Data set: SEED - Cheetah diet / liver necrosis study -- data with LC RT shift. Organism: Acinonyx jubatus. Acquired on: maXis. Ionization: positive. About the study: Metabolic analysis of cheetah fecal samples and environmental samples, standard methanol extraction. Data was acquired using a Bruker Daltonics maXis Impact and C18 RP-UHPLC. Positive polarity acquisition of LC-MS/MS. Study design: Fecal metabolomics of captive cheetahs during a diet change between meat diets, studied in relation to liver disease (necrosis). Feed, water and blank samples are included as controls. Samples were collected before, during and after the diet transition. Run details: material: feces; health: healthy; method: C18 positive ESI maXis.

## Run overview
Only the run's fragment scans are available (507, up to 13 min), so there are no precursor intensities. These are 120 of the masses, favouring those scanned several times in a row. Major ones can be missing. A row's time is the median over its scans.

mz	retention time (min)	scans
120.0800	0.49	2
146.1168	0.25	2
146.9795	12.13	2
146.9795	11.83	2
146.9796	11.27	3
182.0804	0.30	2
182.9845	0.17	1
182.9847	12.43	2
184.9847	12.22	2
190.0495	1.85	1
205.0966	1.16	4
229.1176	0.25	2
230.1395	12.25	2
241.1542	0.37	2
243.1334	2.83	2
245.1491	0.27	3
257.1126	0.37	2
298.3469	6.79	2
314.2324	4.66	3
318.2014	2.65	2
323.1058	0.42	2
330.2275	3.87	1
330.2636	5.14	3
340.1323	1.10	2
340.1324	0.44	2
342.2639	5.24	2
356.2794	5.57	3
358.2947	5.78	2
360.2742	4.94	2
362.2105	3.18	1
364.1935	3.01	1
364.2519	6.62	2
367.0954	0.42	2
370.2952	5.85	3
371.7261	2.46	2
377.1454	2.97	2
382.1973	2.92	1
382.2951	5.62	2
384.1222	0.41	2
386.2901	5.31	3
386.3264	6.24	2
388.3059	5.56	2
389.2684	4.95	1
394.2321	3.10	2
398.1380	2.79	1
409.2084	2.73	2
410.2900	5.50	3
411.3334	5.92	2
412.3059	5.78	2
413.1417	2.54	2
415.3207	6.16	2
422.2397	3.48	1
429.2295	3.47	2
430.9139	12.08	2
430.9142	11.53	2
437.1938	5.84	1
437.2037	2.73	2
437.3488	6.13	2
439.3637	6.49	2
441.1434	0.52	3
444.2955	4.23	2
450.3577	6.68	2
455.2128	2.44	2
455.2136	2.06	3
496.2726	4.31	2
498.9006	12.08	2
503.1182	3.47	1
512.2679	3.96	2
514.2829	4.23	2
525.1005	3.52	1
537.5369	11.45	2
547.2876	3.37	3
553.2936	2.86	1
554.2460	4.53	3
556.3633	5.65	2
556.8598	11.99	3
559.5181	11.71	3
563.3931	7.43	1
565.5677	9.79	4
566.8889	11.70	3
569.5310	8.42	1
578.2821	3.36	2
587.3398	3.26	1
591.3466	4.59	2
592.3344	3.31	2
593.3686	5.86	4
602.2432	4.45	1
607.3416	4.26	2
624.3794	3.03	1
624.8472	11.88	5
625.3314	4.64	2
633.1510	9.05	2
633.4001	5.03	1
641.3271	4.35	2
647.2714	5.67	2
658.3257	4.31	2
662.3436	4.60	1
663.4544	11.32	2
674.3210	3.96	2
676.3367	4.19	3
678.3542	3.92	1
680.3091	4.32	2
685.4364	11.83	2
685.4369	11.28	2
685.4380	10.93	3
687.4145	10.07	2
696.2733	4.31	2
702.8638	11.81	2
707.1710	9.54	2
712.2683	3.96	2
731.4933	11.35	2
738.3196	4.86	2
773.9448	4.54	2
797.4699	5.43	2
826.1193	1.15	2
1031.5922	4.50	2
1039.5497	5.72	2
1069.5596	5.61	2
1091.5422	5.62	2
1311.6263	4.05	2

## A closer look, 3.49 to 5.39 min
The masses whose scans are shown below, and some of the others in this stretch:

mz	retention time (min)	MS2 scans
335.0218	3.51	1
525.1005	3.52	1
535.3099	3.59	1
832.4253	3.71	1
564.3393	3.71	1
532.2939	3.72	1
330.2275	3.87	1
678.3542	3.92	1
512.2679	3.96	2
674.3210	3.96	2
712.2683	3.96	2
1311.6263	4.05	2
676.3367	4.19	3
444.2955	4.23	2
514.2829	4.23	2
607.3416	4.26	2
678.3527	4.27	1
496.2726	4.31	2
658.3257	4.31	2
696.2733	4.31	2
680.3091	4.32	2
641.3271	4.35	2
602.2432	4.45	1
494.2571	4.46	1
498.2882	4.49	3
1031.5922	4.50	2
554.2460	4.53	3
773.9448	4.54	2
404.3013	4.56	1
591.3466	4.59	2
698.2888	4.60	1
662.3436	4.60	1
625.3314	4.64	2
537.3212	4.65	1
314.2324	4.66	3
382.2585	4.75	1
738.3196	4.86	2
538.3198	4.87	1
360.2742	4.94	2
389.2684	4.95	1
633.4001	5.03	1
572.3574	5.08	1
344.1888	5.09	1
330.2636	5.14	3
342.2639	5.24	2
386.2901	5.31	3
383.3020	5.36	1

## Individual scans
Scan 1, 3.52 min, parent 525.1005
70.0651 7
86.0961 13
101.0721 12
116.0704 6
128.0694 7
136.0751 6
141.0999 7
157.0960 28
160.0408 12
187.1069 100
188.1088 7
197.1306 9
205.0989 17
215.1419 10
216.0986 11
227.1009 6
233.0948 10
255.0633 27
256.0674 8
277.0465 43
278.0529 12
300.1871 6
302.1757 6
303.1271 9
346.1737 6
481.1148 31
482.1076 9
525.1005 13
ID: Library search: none. Formula: undetermined. Fragments with one fitting formula: 116.0704 C5H10NO2+, 86.0961 C5H12N+, 70.0651 C4H8N+.

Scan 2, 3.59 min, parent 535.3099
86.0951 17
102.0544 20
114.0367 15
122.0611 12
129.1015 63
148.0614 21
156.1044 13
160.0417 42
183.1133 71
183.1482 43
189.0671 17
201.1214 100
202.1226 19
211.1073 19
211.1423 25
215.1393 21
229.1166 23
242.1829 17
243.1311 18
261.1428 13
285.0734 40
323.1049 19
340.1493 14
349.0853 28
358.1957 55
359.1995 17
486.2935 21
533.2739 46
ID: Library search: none. Formula: undetermined. Fragments with one fitting formula: 102.0544 C4H8NO2+.

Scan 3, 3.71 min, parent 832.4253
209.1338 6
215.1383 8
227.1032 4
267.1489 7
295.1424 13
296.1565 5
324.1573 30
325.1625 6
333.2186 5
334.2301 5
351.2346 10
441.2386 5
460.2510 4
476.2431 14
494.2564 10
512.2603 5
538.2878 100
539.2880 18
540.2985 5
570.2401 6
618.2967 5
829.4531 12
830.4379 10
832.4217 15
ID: Likely formula C43H57N7O10 ([M+H]+, ion C43H58N7O10+).
Peak assignments:
  832.4217 precursor
  570.2401 C29H36N3O9+
  539.2880 C34H39N2O4+
  494.2564 C18H36N7O9+
  324.1573 C20H22NO3+
  295.1424 C18H19N2O2+
  267.1489 C17H19N2O+
  227.1032 C11H11N6+
  215.1383 C10H19N2O3+
Candidates for C43H57N7O10 [M+H]+, with the chance of each:
  CC(C)C(NC(=O)C1CCCN1C(=O)C(CCC(=O)O)NC(=O)C1CCCN1C(=O)C1CCCN1C(=O)C(Cc1ccccc1)NC(=O)C(N)Cc1ccccc1)C(=O)O (in silico) 0.18
  not listed 0.82

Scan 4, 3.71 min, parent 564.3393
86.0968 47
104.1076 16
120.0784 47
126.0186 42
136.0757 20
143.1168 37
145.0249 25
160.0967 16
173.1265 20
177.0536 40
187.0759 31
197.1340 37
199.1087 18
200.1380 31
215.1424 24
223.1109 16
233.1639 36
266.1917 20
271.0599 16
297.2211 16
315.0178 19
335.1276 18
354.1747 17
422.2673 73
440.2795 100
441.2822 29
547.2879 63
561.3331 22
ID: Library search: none. Formula: undetermined. Fragments with one fitting formula: 160.0967 C7H14NO3+, 136.0757 C8H10NO+, 126.0186 C5H4NO3+, 86.0968 C5H12N+. Possible markers: 136.0757 (tyrosine immonium), 86.0968 (leucine or isoleucine immonium).

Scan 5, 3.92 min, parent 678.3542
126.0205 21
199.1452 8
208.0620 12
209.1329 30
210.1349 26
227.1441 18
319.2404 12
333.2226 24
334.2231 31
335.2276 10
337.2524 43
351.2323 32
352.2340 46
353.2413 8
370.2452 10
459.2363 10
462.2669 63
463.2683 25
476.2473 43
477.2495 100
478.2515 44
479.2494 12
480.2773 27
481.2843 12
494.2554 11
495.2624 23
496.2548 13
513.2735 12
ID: [M+H]+ of C32H55NO12S; a weak lead is CC(CCC(=O)NCCS(=O)(=O)O)C1CCC2C3C(O)CC4CC(OC5OC(CO)C(O)C(O)C5O)CCC4(C)C3CC(O)C12C or something close to it. This scan alone may not settle the call.
Peak assignments:
  495.2624 C23H43O9S+
  494.2554 C22H40NO11+
  479.2494 C22H39O11+
  477.2495 C23H41O8S+
  476.2473 C22H38NO10+
  462.2669 C22H40NO9+
  337.2524 C24H33O+
  333.2226 C21H33OS+
  319.2404 C24H31+
  208.0620 C7H14NO4S+
  126.0205 C2H8NO3S+
Candidates for C32H55NO12S [M+H]+, with the chance of each:
  CC(CCC(=O)NCCS(=O)(=O)O)C1CCC2C3C(O)CC4CC(OC5OC(CO)C(O)C(O)C5O)CCC4(C)C3CC(O)C12C 0.31
  not listed 0.69

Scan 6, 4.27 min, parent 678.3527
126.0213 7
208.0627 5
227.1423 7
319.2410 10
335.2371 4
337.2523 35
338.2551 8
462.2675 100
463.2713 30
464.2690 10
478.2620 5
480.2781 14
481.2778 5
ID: Likely formula C32H55NO12S ([M+H]+, ion C32H56NO12S+). Likely class: Steroids and steroid derivatives.
Peak assignments:
  478.2620 C22H40NO10+
  462.2675 C22H40NO9+
  337.2523 C24H33O+
  335.2371 C24H31O+
  319.2410 C24H31+
  227.1423 C16H19O+
  208.0627 C7H14NO4S+
  126.0213 C2H8NO3S+
Candidates for C32H55NO12S [M+H]+, with the chance of each:
  CC(CCC(=O)NCCS(=O)(=O)O)C1CCC2C3C(O)CC4CC(OC5OC(CO)C(O)C(O)C5O)CCC4(C)C3CC(O)C12C 0.43
  not listed 0.57

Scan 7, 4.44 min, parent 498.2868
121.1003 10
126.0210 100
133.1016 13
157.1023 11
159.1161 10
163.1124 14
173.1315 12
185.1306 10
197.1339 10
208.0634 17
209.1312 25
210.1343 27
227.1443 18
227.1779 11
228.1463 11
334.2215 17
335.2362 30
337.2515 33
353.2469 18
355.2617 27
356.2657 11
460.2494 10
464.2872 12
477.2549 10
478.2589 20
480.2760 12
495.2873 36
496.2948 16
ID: Ion formula C26H44NO6S+; adduct and structure open. Likely class: Steroids and steroid derivatives.
Peak assignments:
  480.2760 C26H42NO5S+
  355.2617 C24H35O2+
  353.2469 C24H33O2+
  337.2515 C24H33O+
  335.2362 C24H31O+
  334.2215 C16H32NO6+
  227.1779 C17H23+
  209.1312 C16H17+
  208.0634 C7H14NO4S+
  173.1315 C13H17+
  159.1161 C12H15+
  133.1016 C10H13+
  126.0210 C2H8NO3S+
  121.1003 C9H13+

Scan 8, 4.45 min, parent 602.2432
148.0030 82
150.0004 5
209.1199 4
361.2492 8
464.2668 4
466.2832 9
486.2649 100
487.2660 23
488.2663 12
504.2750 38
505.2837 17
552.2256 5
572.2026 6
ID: [M+Na]+ of C26H45NO9S2: taurodeoxycholic acid 3-sulfate, CC(CCC(=O)NCCS(=O)(=O)O)C1CCC2C3CCC4CC(OS(=O)(=O)O)CCC4(C)C3CC(O)C12C, or an isomer much like it. Likely class: Steroids and steroid derivatives.
Peak assignments:
  505.2837 C25H45O8S+
  504.2750 C26H43NNaO5S+
  488.2663 C24H42NO7S+
  466.2832 C22H44NO7S+
  464.2668 C22H42NO7S+
  209.1199 C9H21O3S+
Candidates for C26H45NO9S2 [M+Na]+, with the chance of each:
  taurodeoxycholic acid 3-sulfate, CC(CCC(=O)NCCS(=O)(=O)O)C1CCC2C3CCC4CC(OS(=O)(=O)O)CCC4(C)C3CC(O)C12C 0.35
  Taurochenodeoxycholic acid 3-sulfate, CC(CCC(=O)NCCS(=O)(=O)O)C1CCC2C3C(O)CC4CC(OS(=O)(=O)O)CCC4(C)C3CCC12C 0.08
  Taurochenodeoxycholic acid 7-sulfate, CC(CCC(=O)NCCS(=O)(=O)O)C1CCC2C3C(OS(=O)(=O)O)CC4CC(O)CCC4(C)C3CCC12C 0.05
  not listed 0.52

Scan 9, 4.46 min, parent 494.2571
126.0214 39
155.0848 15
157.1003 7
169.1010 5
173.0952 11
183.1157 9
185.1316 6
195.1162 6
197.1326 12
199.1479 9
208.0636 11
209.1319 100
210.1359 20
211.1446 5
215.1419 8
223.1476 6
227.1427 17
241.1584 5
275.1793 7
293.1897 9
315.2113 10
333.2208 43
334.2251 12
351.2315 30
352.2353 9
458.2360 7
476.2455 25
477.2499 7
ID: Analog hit: taurohyocholic acid | CC(CCC(=O)NCCS(=O)(=O)O)C1CCC2C3C(O)C(O)C4CC(O)CCC4(C)C3CCC12C | [M+H-H2O]+ | delta -4.0313 | -H4. Ion formula C26H40NO6S+. Treat the relationship as a lead only.
Peak assignments:
  476.2455 C26H38NO5S+
  458.2360 C26H36NO4S+
  351.2315 C24H31O2+
  333.2208 C24H29O+
  315.2113 C21H31S+
  241.1584 C17H21O+
  227.1427 C16H19O+
  223.1476 C17H19+
  209.1319 C16H17+
  208.0636 C7H14NO4S+
  199.1479 C15H19+
  197.1326 C15H17+
  195.1162 C15H15+
  185.1316 C14H17+
  183.1157 C14H15+
  173.0952 C12H13O+
  169.1010 C13H13+
  157.1003 C12H13+
  155.0848 C12H11+
  126.0214 C2H8NO3S+

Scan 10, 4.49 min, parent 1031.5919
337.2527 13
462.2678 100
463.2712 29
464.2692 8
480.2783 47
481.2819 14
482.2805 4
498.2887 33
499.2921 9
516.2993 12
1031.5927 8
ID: Ion formula C52H91N2O14S2+; adduct and structure open. Likely class: Steroids and steroid derivatives.
Peak assignments:
  1031.5927 precursor
  337.2527 C24H33O+

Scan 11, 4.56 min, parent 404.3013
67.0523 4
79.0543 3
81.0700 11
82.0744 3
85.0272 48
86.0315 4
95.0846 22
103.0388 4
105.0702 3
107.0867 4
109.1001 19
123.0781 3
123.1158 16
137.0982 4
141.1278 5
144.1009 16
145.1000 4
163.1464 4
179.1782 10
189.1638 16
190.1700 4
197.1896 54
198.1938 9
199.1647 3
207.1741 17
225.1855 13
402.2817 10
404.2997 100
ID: [M+H]+ of CAR 14:0;O2, C21H41NO6 (rule-based lipid annotation). Only the carbons, unsaturation and extra oxygens of the chain are known.
Peak assignments:
  404.2997 precursor
  207.1741 C14H23O+
  197.1896 C13H25O+
  189.1638 C14H21+
  179.1782 C13H23+
  145.1000 C11H13+
  144.1009 C7H14NO2+
  141.1278 C9H17O+
  123.1158 C9H15+
  109.1001 C8H13+
  105.0702 C8H9+
  103.0388 C4H7O3+
  95.0846 C7H11+
  85.0272 C4H5O2+
  81.0700 C6H9+
  79.0543 C6H7+

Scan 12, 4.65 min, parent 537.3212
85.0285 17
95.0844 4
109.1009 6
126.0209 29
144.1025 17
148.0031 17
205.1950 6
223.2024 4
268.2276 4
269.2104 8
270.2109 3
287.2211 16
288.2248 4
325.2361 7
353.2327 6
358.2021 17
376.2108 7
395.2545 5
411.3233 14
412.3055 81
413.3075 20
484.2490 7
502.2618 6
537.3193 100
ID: Likely formula C25H48N2O8S ([M+H]+, ion C25H49N2O8S+). Likely class: Fatty Acyls.
Peak assignments:
  537.3193 precursor
  412.3055 C23H42NO5+
  395.2545 C18H39N2O5S+
  358.2021 C18H32NO4S+
  325.2361 C19H33O4+
  287.2211 C16H31O4+
  269.2104 C16H29O3+
  205.1950 C15H25+
  126.0209 C2H8NO3S+
  109.1009 C8H13+
  95.0844 C7H11+
  85.0285 C4H5O2+
Candidates for C25H48N2O8S [M+H]+, with the chance of each:
  C[N+](C)(C)CC(CC(=O)[O-])OC(=O)CCCCCCCCCCCCCCC(=O)NCCS(=O)(=O)O (in silico) 0.22
  not listed 0.78

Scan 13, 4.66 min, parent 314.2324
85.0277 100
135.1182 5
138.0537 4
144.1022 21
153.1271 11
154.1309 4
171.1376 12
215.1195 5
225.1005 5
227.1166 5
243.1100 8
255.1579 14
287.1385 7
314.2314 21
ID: [M+H]+ of CAR 10:1, C17H31NO4 (rule-based lipid annotation). Double-bond position and branching are not determined.
Peak assignments:
  314.2314 precursor
  255.1579 C14H23O4+
  171.1376 C10H19O2+
  153.1271 C10H17O+
  144.1022 C7H14NO2+
  138.0537 C7H8NO2+
  85.0277 C4H5O2+

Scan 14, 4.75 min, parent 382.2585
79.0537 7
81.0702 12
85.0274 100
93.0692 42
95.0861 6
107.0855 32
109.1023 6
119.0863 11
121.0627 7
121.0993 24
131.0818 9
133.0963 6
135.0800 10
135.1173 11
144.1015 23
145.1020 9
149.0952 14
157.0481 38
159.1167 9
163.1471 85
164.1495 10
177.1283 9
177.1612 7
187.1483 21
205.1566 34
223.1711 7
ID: Lipid: CAR 14:3;O (C21H35NO5, [M+H]+). Only the carbons, unsaturation and extra oxygens of the chain are known.
Peak assignments:
  187.1483 C14H19+
  163.1471 C12H19+
  159.1167 C12H15+
  157.0481 C7H9O4+
  149.0952 C10H13O+
  144.1015 C7H14NO2+
  135.0800 C9H11O+
  107.0855 C8H11+
  95.0861 C7H11+
  93.0692 C7H9+
  85.0274 C4H5O2+
  81.0702 C6H9+
  79.0537 C6H7+

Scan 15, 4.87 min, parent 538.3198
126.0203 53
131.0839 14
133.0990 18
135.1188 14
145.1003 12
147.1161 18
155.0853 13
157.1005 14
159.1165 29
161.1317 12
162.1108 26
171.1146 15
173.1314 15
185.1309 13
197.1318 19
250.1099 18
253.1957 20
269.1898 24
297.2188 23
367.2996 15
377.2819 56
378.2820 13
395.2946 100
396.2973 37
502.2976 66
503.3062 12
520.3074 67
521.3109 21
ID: Ion formula C29H48NO6S+; adduct and structure open. Likely class: Steroids and steroid derivatives.
Peak assignments:
  520.3074 C29H46NO5S+
  503.3062 C29H45NO4S+•
  502.2976 C29H44NO4S+
  377.2819 C27H37O+
  297.2188 C21H29O+
  269.1898 C19H25O+
  250.1099 C10H20NO4S+
  197.1318 C15H17+
  185.1309 C14H17+
  173.1314 C13H17+
  161.1317 C12H17+
  159.1165 C12H15+
  157.1005 C12H13+
  155.0853 C12H11+
  147.1161 C11H15+
  145.1003 C11H13+

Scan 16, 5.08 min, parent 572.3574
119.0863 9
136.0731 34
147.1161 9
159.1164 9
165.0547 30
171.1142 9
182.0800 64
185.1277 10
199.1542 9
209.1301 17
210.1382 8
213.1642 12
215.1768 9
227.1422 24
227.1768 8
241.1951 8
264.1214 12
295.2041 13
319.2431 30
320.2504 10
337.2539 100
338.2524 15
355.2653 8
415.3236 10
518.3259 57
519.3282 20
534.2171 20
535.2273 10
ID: Ion formula C33H50NO7+; adduct and structure open. Likely class: Steroids and steroid derivatives.
Peak assignments:
  518.3259 C33H44NO4+
  338.2524 C16H36NO6+
  320.2504 C24H32+•
  295.2041 C21H27O+
  264.1214 C14H18NO4+
  241.1951 C18H25+
  227.1422 C16H19O+
  182.0800 C9H12NO3+
  165.0547 C9H9O3+
  159.1164 C12H15+
  147.1161 C11H15+

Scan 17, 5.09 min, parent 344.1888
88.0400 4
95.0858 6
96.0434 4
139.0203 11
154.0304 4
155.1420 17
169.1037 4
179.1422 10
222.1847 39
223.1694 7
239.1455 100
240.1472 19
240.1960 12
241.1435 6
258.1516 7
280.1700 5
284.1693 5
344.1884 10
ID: Best ion formula, uncertain: C17H30NO4S+.
Peak assignments:
  344.1884 precursor
  258.1516 C13H24NO2S+
  241.1435 C13H21O4+
  240.1960 C14H26NO2+
  239.1455 C14H23OS+
  223.1694 C14H23O2+
  222.1847 C14H24NO+
  179.1422 C12H19O+
  169.1037 C10H17S+
  155.1420 C10H19O+
  139.0203 C7H7OS+
  96.0434 C5H6NO+
  95.0858 C7H11+

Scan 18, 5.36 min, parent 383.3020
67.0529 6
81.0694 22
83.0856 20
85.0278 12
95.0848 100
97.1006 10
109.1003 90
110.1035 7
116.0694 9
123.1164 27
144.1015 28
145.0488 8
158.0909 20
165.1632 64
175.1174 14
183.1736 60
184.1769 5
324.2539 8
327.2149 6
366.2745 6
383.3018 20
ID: C20H39N4O3+ fits the precursor's mass; [M+H]+ of C20H38N4O3. Structure not assigned.
Peak assignments:
  383.3018 precursor
  366.2745 C20H36N3O3+
  183.1736 C12H23O+
  175.1174 C6H15N4O2+
  165.1632 C12H21+
  158.0909 C6H12N3O2+
  144.1015 C7H14NO2+
  123.1164 C9H15+
  116.0694 C5H10NO2+
  109.1003 C8H13+
  97.1006 C7H13+
  95.0848 C7H11+
  85.0278 C4H5O2+
  83.0856 C6H11+
  81.0694 C6H9+

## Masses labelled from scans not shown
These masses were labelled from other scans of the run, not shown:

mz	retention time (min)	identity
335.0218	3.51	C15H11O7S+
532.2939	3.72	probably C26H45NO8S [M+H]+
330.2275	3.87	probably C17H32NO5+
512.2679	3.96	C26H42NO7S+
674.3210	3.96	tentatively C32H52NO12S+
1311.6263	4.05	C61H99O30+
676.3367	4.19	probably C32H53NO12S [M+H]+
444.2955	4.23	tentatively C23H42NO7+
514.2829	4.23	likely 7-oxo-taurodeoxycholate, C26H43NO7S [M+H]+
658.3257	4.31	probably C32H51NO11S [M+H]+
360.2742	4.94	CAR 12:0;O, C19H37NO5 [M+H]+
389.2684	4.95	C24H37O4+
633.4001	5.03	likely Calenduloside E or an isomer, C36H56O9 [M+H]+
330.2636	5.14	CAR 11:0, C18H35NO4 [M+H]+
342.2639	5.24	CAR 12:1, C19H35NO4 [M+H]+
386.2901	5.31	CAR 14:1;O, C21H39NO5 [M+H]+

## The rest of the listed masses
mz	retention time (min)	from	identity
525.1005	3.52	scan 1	unlabelled
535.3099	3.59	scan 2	unlabelled
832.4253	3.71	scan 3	probably C43H57N7O10 [M+H]+
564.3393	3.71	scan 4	unlabelled
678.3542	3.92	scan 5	tentatively CC(CCC(=O)NCCS(=O)(=O)O)C1CCC2C3C(O)CC4CC(OC5OC(CO)C(O)C(O)C5O)CCC4(C)C3CC(O)C12C or an isomer, C32H55NO12S [M+H]+
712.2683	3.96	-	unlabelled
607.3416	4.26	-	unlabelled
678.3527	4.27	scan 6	probably C32H55NO12S [M+H]+
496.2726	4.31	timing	probably [M+H-H2O]+ of the molecule that gives 514.2829 (likely 7-oxo-taurodeoxycholate)
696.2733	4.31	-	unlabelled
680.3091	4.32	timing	probably [M+Na]+ of the molecule that gives 658.3257 (C32H51NO11S)
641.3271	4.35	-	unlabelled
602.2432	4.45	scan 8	taurodeoxycholic acid 3-sulfate or an isomer, C26H45NO9S2 [M+Na]+
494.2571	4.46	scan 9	C26H40NO6S+
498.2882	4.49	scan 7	C26H44NO6S+
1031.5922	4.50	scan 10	C52H91N2O14S2+
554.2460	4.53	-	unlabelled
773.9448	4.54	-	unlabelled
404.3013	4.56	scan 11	CAR 14:0;O2, C21H41NO6 [M+H]+
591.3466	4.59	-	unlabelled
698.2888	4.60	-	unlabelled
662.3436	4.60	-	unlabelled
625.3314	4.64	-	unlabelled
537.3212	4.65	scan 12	probably C25H48N2O8S [M+H]+
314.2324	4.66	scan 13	CAR 10:1, C17H31NO4 [M+H]+
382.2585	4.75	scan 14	CAR 14:3;O, C21H35NO5 [M+H]+
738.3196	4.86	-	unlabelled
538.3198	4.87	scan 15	C29H48NO6S+
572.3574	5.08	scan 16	C33H50NO7+
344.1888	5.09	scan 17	tentatively C17H30NO4S+
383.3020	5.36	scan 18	probably C20H38N4O3 [M+H]+

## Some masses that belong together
- At 4.23 min, 2 masses probably come from one molecule, likely 7-oxo-taurodeoxycholate (C26H43NO7S): 514.2829 [M+H]+ and 496.2726 [M+H-H2O]+.
- At 4.31 min, 2 masses probably come from one molecule, C32H51NO11S: 658.3257 [M+H]+ and 680.3091 [M+Na]+.